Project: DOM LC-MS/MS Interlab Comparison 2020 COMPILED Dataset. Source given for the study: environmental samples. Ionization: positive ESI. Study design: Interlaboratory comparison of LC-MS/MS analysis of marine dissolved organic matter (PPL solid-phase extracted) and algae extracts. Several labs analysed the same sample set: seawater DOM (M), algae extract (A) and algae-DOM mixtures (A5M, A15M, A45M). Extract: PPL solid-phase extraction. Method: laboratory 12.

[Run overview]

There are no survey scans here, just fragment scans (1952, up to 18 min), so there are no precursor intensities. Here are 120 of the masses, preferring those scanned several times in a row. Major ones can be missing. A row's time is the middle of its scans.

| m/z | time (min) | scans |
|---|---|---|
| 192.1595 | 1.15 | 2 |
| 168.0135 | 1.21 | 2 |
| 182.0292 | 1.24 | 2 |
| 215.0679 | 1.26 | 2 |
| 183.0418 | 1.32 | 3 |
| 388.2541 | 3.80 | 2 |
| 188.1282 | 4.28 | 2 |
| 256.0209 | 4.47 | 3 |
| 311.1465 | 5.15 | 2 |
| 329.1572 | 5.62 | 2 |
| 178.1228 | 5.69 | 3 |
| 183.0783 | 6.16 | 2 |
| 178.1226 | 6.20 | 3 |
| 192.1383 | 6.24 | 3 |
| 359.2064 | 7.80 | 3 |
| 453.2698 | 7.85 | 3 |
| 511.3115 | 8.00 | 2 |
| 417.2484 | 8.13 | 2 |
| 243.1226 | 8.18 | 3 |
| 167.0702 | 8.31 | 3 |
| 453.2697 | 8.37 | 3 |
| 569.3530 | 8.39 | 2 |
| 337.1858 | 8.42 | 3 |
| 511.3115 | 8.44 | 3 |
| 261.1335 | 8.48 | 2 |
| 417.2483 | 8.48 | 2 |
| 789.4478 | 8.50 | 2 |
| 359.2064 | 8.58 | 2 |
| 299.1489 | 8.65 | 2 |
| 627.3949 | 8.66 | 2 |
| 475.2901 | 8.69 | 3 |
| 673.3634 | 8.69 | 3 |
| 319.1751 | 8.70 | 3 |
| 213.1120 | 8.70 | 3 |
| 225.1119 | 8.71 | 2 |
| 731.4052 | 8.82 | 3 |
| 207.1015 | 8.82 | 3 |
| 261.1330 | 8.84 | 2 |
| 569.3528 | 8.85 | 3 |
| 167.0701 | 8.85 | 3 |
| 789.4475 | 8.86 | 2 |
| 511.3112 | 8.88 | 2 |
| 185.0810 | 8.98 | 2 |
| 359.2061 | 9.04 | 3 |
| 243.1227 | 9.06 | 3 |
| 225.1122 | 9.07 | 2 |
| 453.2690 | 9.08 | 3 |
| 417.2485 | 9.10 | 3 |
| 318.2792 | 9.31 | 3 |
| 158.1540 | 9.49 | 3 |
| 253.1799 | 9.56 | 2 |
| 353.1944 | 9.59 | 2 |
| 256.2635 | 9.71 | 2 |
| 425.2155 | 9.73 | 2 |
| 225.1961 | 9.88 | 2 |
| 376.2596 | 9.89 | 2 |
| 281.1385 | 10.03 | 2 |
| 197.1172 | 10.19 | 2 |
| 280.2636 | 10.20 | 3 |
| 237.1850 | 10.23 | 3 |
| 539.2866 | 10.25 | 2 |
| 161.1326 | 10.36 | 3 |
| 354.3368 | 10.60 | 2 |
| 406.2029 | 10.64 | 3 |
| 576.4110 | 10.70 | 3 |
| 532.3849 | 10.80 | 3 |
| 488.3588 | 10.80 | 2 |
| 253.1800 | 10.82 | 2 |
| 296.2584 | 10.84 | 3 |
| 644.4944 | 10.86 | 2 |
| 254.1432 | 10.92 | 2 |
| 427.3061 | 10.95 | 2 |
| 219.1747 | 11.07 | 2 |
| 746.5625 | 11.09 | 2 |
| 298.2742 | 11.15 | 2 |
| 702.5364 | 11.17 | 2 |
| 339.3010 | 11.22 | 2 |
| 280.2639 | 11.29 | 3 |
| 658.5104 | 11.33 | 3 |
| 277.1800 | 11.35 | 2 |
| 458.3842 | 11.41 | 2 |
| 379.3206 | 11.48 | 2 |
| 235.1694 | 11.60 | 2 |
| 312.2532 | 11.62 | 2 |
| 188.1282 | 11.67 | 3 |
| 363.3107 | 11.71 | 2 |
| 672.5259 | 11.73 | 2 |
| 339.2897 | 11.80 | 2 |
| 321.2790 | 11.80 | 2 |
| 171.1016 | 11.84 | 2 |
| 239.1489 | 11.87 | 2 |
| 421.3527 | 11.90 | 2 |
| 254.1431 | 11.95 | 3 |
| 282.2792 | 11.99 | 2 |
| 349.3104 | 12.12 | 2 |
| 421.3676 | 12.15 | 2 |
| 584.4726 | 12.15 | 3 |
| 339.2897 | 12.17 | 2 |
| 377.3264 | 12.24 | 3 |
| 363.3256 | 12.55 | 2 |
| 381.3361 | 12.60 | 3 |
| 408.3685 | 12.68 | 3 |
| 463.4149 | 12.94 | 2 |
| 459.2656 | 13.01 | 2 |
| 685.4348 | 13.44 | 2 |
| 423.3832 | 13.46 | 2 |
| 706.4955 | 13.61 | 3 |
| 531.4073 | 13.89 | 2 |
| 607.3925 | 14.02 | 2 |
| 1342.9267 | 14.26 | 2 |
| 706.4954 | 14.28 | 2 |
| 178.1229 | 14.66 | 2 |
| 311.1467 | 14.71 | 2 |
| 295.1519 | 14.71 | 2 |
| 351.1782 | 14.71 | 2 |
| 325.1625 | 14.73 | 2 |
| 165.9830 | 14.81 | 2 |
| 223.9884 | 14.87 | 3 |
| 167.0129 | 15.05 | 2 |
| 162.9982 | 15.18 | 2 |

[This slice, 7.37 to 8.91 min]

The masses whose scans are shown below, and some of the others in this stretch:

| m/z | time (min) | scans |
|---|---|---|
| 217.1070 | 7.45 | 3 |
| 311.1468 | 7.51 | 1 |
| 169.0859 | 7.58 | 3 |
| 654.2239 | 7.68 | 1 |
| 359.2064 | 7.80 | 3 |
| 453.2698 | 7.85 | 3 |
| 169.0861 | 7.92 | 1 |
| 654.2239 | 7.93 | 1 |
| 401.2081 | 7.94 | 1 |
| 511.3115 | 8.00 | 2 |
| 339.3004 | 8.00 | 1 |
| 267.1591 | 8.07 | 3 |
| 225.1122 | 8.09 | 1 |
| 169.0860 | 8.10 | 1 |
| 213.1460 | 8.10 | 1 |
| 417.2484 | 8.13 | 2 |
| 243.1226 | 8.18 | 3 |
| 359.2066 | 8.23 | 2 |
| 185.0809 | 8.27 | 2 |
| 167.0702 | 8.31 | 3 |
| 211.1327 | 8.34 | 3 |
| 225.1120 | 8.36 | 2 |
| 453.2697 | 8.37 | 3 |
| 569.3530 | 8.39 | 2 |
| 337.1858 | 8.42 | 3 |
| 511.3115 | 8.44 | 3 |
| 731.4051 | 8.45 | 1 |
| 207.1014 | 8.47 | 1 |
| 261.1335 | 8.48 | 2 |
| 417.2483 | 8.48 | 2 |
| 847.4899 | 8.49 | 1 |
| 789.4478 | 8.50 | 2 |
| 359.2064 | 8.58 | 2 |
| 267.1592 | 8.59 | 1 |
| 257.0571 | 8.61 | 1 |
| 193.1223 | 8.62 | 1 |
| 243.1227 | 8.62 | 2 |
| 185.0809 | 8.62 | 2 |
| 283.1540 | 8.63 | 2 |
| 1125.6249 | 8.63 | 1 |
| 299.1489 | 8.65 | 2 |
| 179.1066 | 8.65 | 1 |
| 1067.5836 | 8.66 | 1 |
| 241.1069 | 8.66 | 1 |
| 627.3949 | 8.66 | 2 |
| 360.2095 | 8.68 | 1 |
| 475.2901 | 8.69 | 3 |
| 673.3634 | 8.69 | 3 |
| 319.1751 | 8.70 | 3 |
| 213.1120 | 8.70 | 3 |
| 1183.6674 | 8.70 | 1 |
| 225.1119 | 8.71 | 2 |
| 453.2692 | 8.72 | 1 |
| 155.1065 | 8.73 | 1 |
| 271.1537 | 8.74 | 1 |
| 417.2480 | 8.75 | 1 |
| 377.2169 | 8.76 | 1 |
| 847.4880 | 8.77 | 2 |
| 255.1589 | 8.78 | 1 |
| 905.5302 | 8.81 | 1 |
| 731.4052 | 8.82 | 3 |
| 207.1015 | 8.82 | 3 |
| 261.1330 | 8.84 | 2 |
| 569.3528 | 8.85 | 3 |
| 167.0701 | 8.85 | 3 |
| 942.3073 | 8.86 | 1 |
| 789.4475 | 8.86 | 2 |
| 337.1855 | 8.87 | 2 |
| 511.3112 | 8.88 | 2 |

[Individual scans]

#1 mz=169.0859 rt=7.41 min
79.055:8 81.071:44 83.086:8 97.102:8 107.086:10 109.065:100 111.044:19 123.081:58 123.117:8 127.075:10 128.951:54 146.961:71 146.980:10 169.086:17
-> The ion is C9H13O3+. Estimated probability 0.99.
Peak formulas, by exact mass:
169.086: precursor
127.075: C7H11O2+
111.044: C6H7O2+
109.065: C7H9O+
107.086: C8H11+
97.102: C7H13+
83.086: C6H11+
81.071: C6H9+
79.055: C6H7+
Structure candidates for C9H12O3 [M+H]+, most likely first:
3-methyl-2-(3-oxobutyl)-2H-furan-5-one, CC(=O)CCC1OC(=O)C=C1C (0.16)
CC(=O)CCC1=C(C)COC1=O (in silico) (0.04)
3,5-dimethyl-5-(2-oxopropyl)furan-2-one, CC(=O)CC1(C)C=C(C)C(=O)O1 (0.03)
not listed (0.77)

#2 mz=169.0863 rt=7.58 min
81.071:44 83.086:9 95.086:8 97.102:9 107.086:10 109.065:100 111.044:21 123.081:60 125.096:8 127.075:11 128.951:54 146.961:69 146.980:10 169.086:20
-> The ion is C9H13O3+. Estimated probability 0.99.
Peak formulas, by exact mass:
169.086: precursor
127.075: C7H11O2+
111.044: C6H7O2+
109.065: C7H9O+
107.086: C8H11+
97.102: C7H13+
95.086: C7H11+
83.086: C6H11+
81.071: C6H9+
Structure candidates for C9H12O3 [M+H]+, most likely first:
3-methyl-2-(3-oxobutyl)-2H-furan-5-one, CC(=O)CCC1OC(=O)C=C1C (0.16)
CC(=O)CCC1=C(C)COC1=O (in silico) (0.04)
3,5-dimethyl-5-(2-oxopropyl)furan-2-one, CC(=O)CC1(C)C=C(C)C(=O)O1 (0.03)
not listed (0.77)

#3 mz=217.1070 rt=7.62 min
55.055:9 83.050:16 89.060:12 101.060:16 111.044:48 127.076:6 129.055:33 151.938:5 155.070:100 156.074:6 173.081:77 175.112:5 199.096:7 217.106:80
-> [M+H]+ of C10H16O5; a weak lead is Lactone G (AA-DEG), O=C1CCCCC(=O)OCCOCCO1 or something close to it. Estimated probability 0.62.
Peak formulas, by exact mass:
217.106: precursor
199.096: C10H15O4+
173.081: C8H13O4+
155.070: C8H11O3+
129.055: C6H9O3+
127.076: C7H11O2+
111.044: C6H7O2+
101.060: C5H9O2+
89.060: C4H9O2+
83.050: C5H7O+
55.055: C4H7+
Structure candidates for C10H16O5 [M+H]+, most likely first:
Lactone G (AA-DEG), O=C1CCCCC(=O)OCCOCCO1 (0.41)
not listed (0.59)

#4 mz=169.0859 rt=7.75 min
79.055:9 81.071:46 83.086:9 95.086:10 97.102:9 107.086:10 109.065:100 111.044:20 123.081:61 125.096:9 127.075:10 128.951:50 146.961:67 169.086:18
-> The ion is C9H13O3+. Estimated probability 0.99.
Peak formulas, by exact mass:
169.086: precursor
127.075: C7H11O2+
111.044: C6H7O2+
109.065: C7H9O+
107.086: C8H11+
97.102: C7H13+
95.086: C7H11+
83.086: C6H11+
81.071: C6H9+
79.055: C6H7+
Structure candidates for C9H12O3 [M+H]+, most likely first:
3-methyl-2-(3-oxobutyl)-2H-furan-5-one, CC(=O)CCC1OC(=O)C=C1C (0.16)
CC(=O)CCC1=C(C)COC1=O (in silico) (0.04)
3,5-dimethyl-5-(2-oxopropyl)furan-2-one, CC(=O)CC1(C)C=C(C)C(=O)O1 (0.03)
not listed (0.77)

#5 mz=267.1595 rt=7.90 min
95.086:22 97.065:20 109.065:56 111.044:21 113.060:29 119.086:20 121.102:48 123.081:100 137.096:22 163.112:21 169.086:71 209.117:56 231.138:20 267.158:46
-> The ion is C15H23O4+. Estimated probability 1.00.
Peak formulas, by exact mass:
267.158: precursor
231.138: C15H19O2+
209.117: C12H17O3+
169.086: C9H13O3+
163.112: C11H15O+
119.086: C9H11+
113.060: C6H9O2+
111.044: C6H7O2+
109.065: C7H9O+
97.065: C6H9O+
95.086: C7H11+

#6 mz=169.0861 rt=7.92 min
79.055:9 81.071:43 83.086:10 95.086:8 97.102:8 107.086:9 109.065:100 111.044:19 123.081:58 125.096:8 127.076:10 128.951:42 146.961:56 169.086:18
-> The ion is C9H13O3+. Estimated probability 0.99.
Peak formulas, by exact mass:
169.086: precursor
127.076: C7H11O2+
111.044: C6H7O2+
109.065: C7H9O+
107.086: C8H11+
97.102: C7H13+
95.086: C7H11+
83.086: C6H11+
81.071: C6H9+
79.055: C6H7+
Structure candidates for C9H12O3 [M+H]+, most likely first:
3-methyl-2-(3-oxobutyl)-2H-furan-5-one, CC(=O)CCC1OC(=O)C=C1C (0.08)
CC(=O)CCC1=C(C)COC1=O (in silico) (0.04)
3,5-dimethyl-5-(2-oxopropyl)furan-2-one, CC(=O)CC1(C)C=C(C)C(=O)O1 (0.03)
not listed (0.85)

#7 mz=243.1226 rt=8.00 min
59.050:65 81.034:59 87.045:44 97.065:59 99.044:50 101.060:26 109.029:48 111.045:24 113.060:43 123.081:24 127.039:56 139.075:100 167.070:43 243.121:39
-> The ion is C12H19O5+. Estimated probability 1.00.
Peak formulas, by exact mass:
167.070: C9H11O3+
139.075: C8H11O2+
127.039: C6H7O3+
113.060: C6H9O2+
111.045: C6H7O2+
109.029: C6H5O2+
101.060: C5H9O2+
99.044: C5H7O2+
97.065: C6H9O+
87.045: C4H7O2+
81.034: C5H5O+
59.050: C3H7O+
Structure candidates for C12H18O5 [M+H]+, most likely first:
CC1(C)OC2CC3OC(C)(C)OC3C(=O)C2O1 (0.10)
not listed (0.90)

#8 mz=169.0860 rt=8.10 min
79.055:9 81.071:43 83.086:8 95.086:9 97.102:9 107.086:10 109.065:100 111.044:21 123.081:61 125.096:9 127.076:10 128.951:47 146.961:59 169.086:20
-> The ion is C9H13O3+. Estimated probability 0.99.
Peak formulas, by exact mass:
169.086: precursor
127.076: C7H11O2+
111.044: C6H7O2+
109.065: C7H9O+
107.086: C8H11+
97.102: C7H13+
95.086: C7H11+
83.086: C6H11+
81.071: C6H9+
79.055: C6H7+
Structure candidates for C9H12O3 [M+H]+, most likely first:
3-methyl-2-(3-oxobutyl)-2H-furan-5-one, CC(=O)CCC1OC(=O)C=C1C (0.16)
CC(=O)CCC1=C(C)COC1=O (in silico) (0.04)
3,5-dimethyl-5-(2-oxopropyl)furan-2-one, CC(=O)CC1(C)C=C(C)C(=O)O1 (0.03)
not listed (0.77)

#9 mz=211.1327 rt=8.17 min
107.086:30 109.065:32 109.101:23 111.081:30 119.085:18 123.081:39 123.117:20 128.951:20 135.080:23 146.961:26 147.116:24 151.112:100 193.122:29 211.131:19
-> Ion C12H19O3+, likely [M+H]+ of C12H18O3; structure open. Estimated probability 0.85.
Peak formulas, by exact mass:
211.131: precursor
193.122: C12H17O2+
151.112: C10H15O+
147.116: C11H15+
135.080: C9H11O+
119.085: C9H11+
111.081: C7H11O+
109.101: C8H13+
109.065: C7H9O+
107.086: C8H11+
Structure candidates for C12H18O3 [M+H]+, most likely first:
Jasmonic acid, CCC=CCC1C(=O)CCC1CC(=O)O (0.12)
not listed (0.88)

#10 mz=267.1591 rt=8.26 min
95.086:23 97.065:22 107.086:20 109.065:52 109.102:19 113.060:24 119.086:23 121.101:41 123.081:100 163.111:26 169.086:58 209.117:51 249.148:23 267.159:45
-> The ion is C15H23O4+. Estimated probability 1.00.
Peak formulas, by exact mass:
267.159: precursor
249.148: C15H21O3+
209.117: C12H17O3+
169.086: C9H13O3+
163.111: C11H15O+
119.086: C9H11+
113.060: C6H9O2+
109.102: C8H13+
109.065: C7H9O+
107.086: C8H11+
97.065: C6H9O+
95.086: C7H11+

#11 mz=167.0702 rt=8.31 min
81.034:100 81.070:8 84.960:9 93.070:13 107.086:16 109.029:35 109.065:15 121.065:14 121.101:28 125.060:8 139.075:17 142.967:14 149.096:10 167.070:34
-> The ion is C9H11O3+. Estimated probability 1.00.
Peak formulas, by exact mass:
167.070: precursor
139.075: C8H11O2+
125.060: C7H9O2+
121.065: C8H9O+
109.065: C7H9O+
109.029: C6H5O2+
93.070: C7H9+
81.070: C6H9+
81.034: C5H5O+

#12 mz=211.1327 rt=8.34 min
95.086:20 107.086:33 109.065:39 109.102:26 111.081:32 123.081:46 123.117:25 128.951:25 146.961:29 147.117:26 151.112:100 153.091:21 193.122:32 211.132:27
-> The ion is C12H19O3+. Estimated probability 1.00.
Peak formulas, by exact mass:
211.132: precursor
193.122: C12H17O2+
153.091: C9H13O2+
151.112: C10H15O+
147.117: C11H15+
111.081: C7H11O+
109.102: C8H13+
109.065: C7H9O+
107.086: C8H11+
95.086: C7H11+
Structure candidates for C12H18O3 [M+H]+, most likely first:
Jasmonic acid, CCC=CCC1C(=O)CCC1CC(=O)O (0.12)
not listed (0.88)

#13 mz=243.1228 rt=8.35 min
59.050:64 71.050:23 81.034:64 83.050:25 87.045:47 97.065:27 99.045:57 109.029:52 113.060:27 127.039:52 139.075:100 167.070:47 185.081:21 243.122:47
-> The ion is C12H19O5+. Estimated probability 1.00.
Peak formulas, by exact mass:
243.122: precursor
185.081: C9H13O4+
167.070: C9H11O3+
139.075: C8H11O2+
127.039: C6H7O3+
113.060: C6H9O2+
109.029: C6H5O2+
99.045: C5H7O2+
97.065: C6H9O+
87.045: C4H7O2+
83.050: C5H7O+
81.034: C5H5O+
71.050: C4H7O+
59.050: C3H7O+
Structure candidates for C12H18O5 [M+H]+, most likely first:
CC1(C)OC2CC3OC(C)(C)OC3C(=O)C2O1 (0.10)
not listed (0.90)

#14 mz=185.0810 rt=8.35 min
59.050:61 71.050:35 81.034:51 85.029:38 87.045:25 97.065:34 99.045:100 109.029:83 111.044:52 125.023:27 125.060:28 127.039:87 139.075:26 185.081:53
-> The ion is C9H13O4+. Estimated probability 1.00.
Peak formulas, by exact mass:
185.081: precursor
139.075: C8H11O2+
127.039: C6H7O3+
125.060: C7H9O2+
125.023: C6H5O3+
111.044: C6H7O2+
109.029: C6H5O2+
99.045: C5H7O2+
97.065: C6H9O+
87.045: C4H7O2+
85.029: C4H5O2+
81.034: C5H5O+
71.050: C4H7O+
59.050: C3H7O+

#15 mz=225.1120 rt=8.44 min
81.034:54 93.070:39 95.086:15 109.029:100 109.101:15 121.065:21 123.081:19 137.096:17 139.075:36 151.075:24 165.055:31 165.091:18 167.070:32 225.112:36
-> The ion is C12H17O4+. Estimated probability 1.00.
Peak formulas, by exact mass:
225.112: precursor
167.070: C9H11O3+
165.091: C10H13O2+
165.055: C9H9O3+
151.075: C9H11O2+
139.075: C8H11O2+
121.065: C8H9O+
109.101: C8H13+
109.029: C6H5O2+
95.086: C7H11+
93.070: C7H9+
81.034: C5H5O+

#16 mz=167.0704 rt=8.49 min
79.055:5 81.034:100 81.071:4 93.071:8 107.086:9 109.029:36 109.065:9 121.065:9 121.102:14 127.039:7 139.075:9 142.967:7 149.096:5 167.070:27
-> The ion is C9H11O3+. Estimated probability 1.00.
Peak formulas, by exact mass:
167.070: precursor
139.075: C8H11O2+
127.039: C6H7O3+
121.065: C8H9O+
109.065: C7H9O+
109.029: C6H5O2+
93.071: C7H9+
81.071: C6H9+
81.034: C5H5O+
79.055: C6H7+

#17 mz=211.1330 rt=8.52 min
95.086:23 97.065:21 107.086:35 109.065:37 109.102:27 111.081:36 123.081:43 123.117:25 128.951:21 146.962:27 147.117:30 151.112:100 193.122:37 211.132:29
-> Ion C12H19O3+, likely [M+H]+ of C12H18O3; structure open. Estimated probability 0.82.
Peak formulas, by exact mass:
211.132: precursor
193.122: C12H17O2+
151.112: C10H15O+
147.117: C11H15+
111.081: C7H11O+
109.102: C8H13+
109.065: C7H9O+
107.086: C8H11+
97.065: C6H9O+
95.086: C7H11+

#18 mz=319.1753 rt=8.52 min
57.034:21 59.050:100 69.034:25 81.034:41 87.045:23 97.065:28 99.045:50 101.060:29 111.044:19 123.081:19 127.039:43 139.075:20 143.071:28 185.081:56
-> Ion C15H27O7+, likely [M+H]+ of C15H26O7; structure open. Estimated probability 0.98.
Peak formulas, by exact mass:
185.081: C9H13O4+
143.071: C7H11O3+
139.075: C8H11O2+
127.039: C6H7O3+
111.044: C6H7O2+
101.060: C5H9O2+
99.045: C5H7O2+
97.065: C6H9O+
87.045: C4H7O2+
81.034: C5H5O+
69.034: C4H5O+
59.050: C3H7O+
57.034: C3H5O+

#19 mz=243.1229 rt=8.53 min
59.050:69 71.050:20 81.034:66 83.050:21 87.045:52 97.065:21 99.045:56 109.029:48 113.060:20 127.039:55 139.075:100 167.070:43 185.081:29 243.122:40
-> The ion is C12H19O5+. Estimated probability 1.00.
Peak formulas, by exact mass:
243.122: precursor
185.081: C9H13O4+
167.070: C9H11O3+
139.075: C8H11O2+
127.039: C6H7O3+
113.060: C6H9O2+
109.029: C6H5O2+
99.045: C5H7O2+
97.065: C6H9O+
87.045: C4H7O2+
83.050: C5H7O+
81.034: C5H5O+
71.050: C4H7O+
59.050: C3H7O+
Structure candidates for C12H18O5 [M+H]+, most likely first:
CC1(C)OC2CC3OC(C)(C)OC3C(=O)C2O1 (0.10)
not listed (0.90)

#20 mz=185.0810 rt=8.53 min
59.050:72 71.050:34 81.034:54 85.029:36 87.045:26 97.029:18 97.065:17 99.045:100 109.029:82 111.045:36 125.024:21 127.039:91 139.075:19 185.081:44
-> The ion is C9H13O4+. Estimated probability 1.00.
Peak formulas, by exact mass:
185.081: precursor
139.075: C8H11O2+
127.039: C6H7O3+
125.024: C6H5O3+
111.045: C6H7O2+
109.029: C6H5O2+
99.045: C5H7O2+
97.065: C6H9O+
97.029: C5H5O2+
87.045: C4H7O2+
85.029: C4H5O2+
81.034: C5H5O+
71.050: C4H7O+
59.050: C3H7O+

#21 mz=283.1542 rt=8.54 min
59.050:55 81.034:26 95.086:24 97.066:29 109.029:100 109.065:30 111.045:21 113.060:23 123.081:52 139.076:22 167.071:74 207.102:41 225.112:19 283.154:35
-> The ion is C15H23O5+. Estimated probability 1.00.
Peak formulas, by exact mass:
283.154: precursor
225.112: C12H17O4+
207.102: C12H15O3+
167.071: C9H11O3+
139.076: C8H11O2+
113.060: C6H9O2+
111.045: C6H7O2+
109.065: C7H9O+
109.029: C6H5O2+
97.066: C6H9O+
95.086: C7H11+
81.034: C5H5O+
59.050: C3H7O+

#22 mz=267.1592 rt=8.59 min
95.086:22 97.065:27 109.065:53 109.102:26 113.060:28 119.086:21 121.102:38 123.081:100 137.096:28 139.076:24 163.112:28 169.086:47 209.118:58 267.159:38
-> The ion is C15H23O4+. Estimated probability 1.00.
Peak formulas, by exact mass:
267.159: precursor
209.118: C12H17O3+
169.086: C9H13O3+
163.112: C11H15O+
139.076: C8H11O2+
119.086: C9H11+
113.060: C6H9O2+
109.102: C8H13+
109.065: C7H9O+
97.065: C6H9O+
95.086: C7H11+

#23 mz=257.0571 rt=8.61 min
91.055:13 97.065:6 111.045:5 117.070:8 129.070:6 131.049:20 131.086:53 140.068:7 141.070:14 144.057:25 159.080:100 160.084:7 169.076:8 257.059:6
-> Ion formula probably C11H14O5P+. Estimated probability 0.61.
Peak formulas, by exact mass:
257.059: precursor
159.080: C11H11O+
131.086: C10H11+
131.049: C9H7O+
129.070: C10H9+
117.070: C9H9+
111.045: C6H7O2+
97.065: C6H9O+
91.055: C7H7+

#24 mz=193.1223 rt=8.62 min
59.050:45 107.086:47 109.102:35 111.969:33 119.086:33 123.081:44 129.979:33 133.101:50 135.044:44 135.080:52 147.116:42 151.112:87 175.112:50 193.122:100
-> The ion is C12H17O2+. Estimated probability 1.00.
Peak formulas, by exact mass:
193.122: precursor
175.112: C12H15O+
151.112: C10H15O+
147.116: C11H15+
135.080: C9H11O+
135.044: C8H7O2+
133.101: C10H13+
119.086: C9H11+
109.102: C8H13+
107.086: C8H11+
59.050: C3H7O+

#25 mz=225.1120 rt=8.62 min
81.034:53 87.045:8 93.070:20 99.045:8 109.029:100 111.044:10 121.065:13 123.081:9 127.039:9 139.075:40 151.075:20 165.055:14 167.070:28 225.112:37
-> The ion is C12H17O4+. Estimated probability 1.00.
Peak formulas, by exact mass:
225.112: precursor
167.070: C9H11O3+
165.055: C9H9O3+
151.075: C9H11O2+
139.075: C8H11O2+
127.039: C6H7O3+
121.065: C8H9O+
111.044: C6H7O2+
109.029: C6H5O2+
99.045: C5H7O2+
93.070: C7H9+
87.045: C4H7O2+
81.034: C5H5O+

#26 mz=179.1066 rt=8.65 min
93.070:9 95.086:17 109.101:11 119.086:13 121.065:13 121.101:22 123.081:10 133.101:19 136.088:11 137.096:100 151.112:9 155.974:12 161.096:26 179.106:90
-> The ion is C11H15O2+. Estimated probability 1.00. Likely class: Organooxygen compounds.
Peak formulas, by exact mass:
179.106: precursor
161.096: C11H13O+
151.112: C10H15O+
133.101: C10H13+
121.065: C8H9O+
119.086: C9H11+
109.101: C8H13+
95.086: C7H11+
93.070: C7H9+

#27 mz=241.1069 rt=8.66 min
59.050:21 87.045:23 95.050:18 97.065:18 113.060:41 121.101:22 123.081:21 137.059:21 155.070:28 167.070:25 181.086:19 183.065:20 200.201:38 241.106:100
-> Ion C12H17O5+, likely [M+H]+ of C12H16O5; structure open. Estimated probability 0.72.
Peak formulas, by exact mass:
241.106: precursor
183.065: C9H11O4+
181.086: C10H13O3+
167.070: C9H11O3+
155.070: C8H11O3+
137.059: C8H9O2+
113.060: C6H9O2+
97.065: C6H9O+
95.050: C6H7O+
87.045: C4H7O2+
59.050: C3H7O+
Structure candidates, most likely first:
2-[5-(1,3-dioxan-2-yl)furan-2-yl]-1,3-dioxane, c1cc(C2OCCCO2)oc1C1OCCCO1 as [M+H]+ (0.06)
CC1(C)OC=C(C2OC(O)C3OC(C)(C)OC23)O1 as [M+H-H2O]+ (0.05)
not listed (0.89)

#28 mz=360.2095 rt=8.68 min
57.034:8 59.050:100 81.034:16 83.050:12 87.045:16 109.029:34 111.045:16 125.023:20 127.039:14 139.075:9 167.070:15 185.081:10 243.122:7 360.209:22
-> Ion C18H31O7+, likely [M+H]+ of C18H30O7; structure open. What was isolated is the M+1 isotope of that ion. Estimated probability 0.71.

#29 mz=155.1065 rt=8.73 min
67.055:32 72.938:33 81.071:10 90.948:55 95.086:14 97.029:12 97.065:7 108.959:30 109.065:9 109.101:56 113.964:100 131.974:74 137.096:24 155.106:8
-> Ion C9H15O2+, likely [M+H]+ of C9H14O2; structure open. Much of the strong signal is not assigned to this ion.

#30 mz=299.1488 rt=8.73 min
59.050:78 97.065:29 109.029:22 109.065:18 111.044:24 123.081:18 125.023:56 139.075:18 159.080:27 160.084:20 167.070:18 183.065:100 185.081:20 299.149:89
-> Ion C15H23O6+, likely [M+H]+ of C15H22O6; structure open. This scan alone may not settle the call. Estimated probability 0.84.
Peak formulas, by exact mass:
299.149: precursor
185.081: C9H13O4+
183.065: C9H11O4+
167.070: C9H11O3+
159.080: C11H11O+
139.075: C8H11O2+
125.023: C6H5O3+
111.044: C6H7O2+
109.065: C7H9O+
109.029: C6H5O2+
97.065: C6H9O+
59.050: C3H7O+

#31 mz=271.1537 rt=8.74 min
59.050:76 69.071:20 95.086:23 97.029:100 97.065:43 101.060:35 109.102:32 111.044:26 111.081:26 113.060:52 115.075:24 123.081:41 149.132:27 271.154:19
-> Ion C14H23O5+, likely [M+H]+ of C14H22O5; structure open. This scan alone may not settle the call. Estimated probability 0.85.
Peak formulas, by exact mass:
271.154: precursor
149.132: C11H17+
115.075: C6H11O2+
113.060: C6H9O2+
111.081: C7H11O+
111.044: C6H7O2+
109.102: C8H13+
101.060: C5H9O2+
97.065: C6H9O+
97.029: C5H5O2+
95.086: C7H11+
69.071: C5H9+
59.050: C3H7O+
Structure candidates for C14H22O5 [M+H]+, most likely first:
dimethyl 4-oxododec-2-enedioate, COC(=O)C=CC(=O)CCCCCCCC(=O)OC (0.22)
not listed (0.78)

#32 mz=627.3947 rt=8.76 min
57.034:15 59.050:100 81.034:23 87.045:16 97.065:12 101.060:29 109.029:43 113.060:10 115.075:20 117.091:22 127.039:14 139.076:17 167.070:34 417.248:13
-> Low-mass fragments fit 87.045 C4H7O2+, 59.050 C3H7O+, 57.034 C3H5O+. Formula: undetermined. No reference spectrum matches.

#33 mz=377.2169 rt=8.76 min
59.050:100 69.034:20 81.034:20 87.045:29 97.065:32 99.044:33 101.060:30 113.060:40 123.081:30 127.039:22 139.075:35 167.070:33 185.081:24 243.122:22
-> Low-mass fragments fit 87.045 C4H7O2+, 59.050 C3H7O+. Candidate ion formulas, none certain: C18H33O8+, score 0.41. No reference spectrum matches.

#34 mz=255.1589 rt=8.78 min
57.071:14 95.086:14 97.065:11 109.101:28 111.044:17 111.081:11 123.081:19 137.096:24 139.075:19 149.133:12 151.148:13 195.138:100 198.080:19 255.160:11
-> Ion C14H23O4+, likely [M+H]+ of C14H22O4; structure open. Estimated probability 0.86.
Peak formulas, by exact mass:
255.160: precursor
195.138: C12H19O2+
151.148: C11H19+
149.133: C11H17+
139.075: C8H11O2+
111.081: C7H11O+
111.044: C6H7O2+
109.101: C8H13+
97.065: C6H9O+
95.086: C7H11+
57.071: C4H9+

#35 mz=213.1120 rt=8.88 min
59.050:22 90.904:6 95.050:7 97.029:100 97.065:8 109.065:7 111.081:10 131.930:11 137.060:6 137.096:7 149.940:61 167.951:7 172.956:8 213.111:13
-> Ion formula probably C11H17O4+. Estimated probability 0.65.
Peak formulas, by exact mass:
213.111: precursor
137.060: C8H9O2+
111.081: C7H11O+
109.065: C7H9O+
97.065: C6H9O+
97.029: C5H5O2+
95.050: C6H7O+
59.050: C3H7O+

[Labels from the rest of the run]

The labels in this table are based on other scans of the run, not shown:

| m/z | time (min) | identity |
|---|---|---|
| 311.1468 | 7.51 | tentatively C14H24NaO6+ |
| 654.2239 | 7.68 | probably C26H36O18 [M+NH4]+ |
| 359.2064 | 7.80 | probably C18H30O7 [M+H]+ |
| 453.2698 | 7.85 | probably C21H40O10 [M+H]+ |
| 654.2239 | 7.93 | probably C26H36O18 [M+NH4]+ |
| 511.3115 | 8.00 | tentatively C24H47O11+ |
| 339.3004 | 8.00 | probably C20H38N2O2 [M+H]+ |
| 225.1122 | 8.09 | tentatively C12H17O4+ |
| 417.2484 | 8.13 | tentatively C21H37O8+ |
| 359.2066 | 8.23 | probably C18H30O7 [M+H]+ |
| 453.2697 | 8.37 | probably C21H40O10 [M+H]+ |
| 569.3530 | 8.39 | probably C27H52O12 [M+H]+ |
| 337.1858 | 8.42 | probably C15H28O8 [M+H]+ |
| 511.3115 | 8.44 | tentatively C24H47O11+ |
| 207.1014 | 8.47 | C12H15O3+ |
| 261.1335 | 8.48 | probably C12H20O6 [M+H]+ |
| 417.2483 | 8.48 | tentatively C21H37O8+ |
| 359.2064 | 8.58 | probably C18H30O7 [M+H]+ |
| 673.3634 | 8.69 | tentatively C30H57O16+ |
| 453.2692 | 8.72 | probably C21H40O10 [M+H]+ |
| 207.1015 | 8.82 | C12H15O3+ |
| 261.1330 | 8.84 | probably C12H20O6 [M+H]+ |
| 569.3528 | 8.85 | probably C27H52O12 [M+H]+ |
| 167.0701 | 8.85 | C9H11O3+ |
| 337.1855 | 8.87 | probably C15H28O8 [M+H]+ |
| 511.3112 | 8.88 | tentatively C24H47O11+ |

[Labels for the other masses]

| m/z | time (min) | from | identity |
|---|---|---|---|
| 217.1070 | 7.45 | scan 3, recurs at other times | tentatively Lactone G (AA-DEG) or an isomer, C10H16O5 [M+H]+, usually a lab contaminant (perhaps background, or a peak's tail) |
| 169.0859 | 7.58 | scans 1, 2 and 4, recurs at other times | C9H13O3+ (perhaps background, or a peak's tail) |
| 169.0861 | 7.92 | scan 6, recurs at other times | C9H13O3+ (perhaps background, or a peak's tail) |
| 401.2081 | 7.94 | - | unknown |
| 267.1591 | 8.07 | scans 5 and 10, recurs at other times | C15H23O4+ (perhaps background, or a peak's tail) |
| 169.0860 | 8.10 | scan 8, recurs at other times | C9H13O3+ (perhaps background, or a peak's tail) |
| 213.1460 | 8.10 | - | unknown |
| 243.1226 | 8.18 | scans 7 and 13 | C12H19O5+ |
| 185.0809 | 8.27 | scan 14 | C9H13O4+ |
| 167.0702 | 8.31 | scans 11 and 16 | C9H11O3+ |
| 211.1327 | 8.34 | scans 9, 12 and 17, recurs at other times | probably C12H18O3 [M+H]+ (perhaps background, or a peak's tail) |
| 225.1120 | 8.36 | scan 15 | C12H17O4+ |
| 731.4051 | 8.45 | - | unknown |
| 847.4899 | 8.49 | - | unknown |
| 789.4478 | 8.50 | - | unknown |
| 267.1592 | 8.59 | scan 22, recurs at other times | C15H23O4+ (perhaps background, or a peak's tail) |
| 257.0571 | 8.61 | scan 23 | tentatively C11H14O5P+ |
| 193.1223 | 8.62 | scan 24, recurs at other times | C12H17O2+ (perhaps background, or a peak's tail) |
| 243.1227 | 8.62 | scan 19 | C12H19O5+ |
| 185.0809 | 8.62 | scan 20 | C9H13O4+ |
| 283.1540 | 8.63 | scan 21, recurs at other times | C15H23O5+ (perhaps background, or a peak's tail) |
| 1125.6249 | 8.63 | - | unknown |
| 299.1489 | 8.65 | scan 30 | probably C15H22O6 [M+H]+ |
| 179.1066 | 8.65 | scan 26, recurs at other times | C11H15O2+ (perhaps background, or a peak's tail) |
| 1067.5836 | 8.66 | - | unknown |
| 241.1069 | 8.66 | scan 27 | probably C12H16O5 [M+H]+ |
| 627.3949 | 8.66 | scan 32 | unknown |
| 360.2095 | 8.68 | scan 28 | perhaps an isotope peak of C18H31O7+ |
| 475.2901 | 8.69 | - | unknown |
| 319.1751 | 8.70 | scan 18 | probably C15H26O7 [M+H]+ |
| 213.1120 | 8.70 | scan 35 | tentatively C11H17O4+ |
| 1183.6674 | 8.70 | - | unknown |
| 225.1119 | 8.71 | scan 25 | C12H17O4+ |
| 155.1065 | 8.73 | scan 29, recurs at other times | probably C9H14O2 [M+H]+ (the spectrum may be mixed) (perhaps background, or a peak's tail) |
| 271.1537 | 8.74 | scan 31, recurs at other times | probably C14H22O5 [M+H]+ (perhaps background, or a peak's tail) |
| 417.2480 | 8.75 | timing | probably [M+H-2H2O]+ of the molecule that gives 453.2692 (C21H40O10) |
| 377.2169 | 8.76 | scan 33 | unknown |
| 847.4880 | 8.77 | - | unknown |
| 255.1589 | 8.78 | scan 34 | probably C14H22O4 [M+H]+ |
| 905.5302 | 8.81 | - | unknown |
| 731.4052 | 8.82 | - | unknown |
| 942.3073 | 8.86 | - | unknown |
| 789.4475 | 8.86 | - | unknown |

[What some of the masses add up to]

- At 8.72 min, 2 masses probably come from one molecule, C21H40O10: 453.2692 [M+H]+ and 417.2480 [M+H-2H2O]+.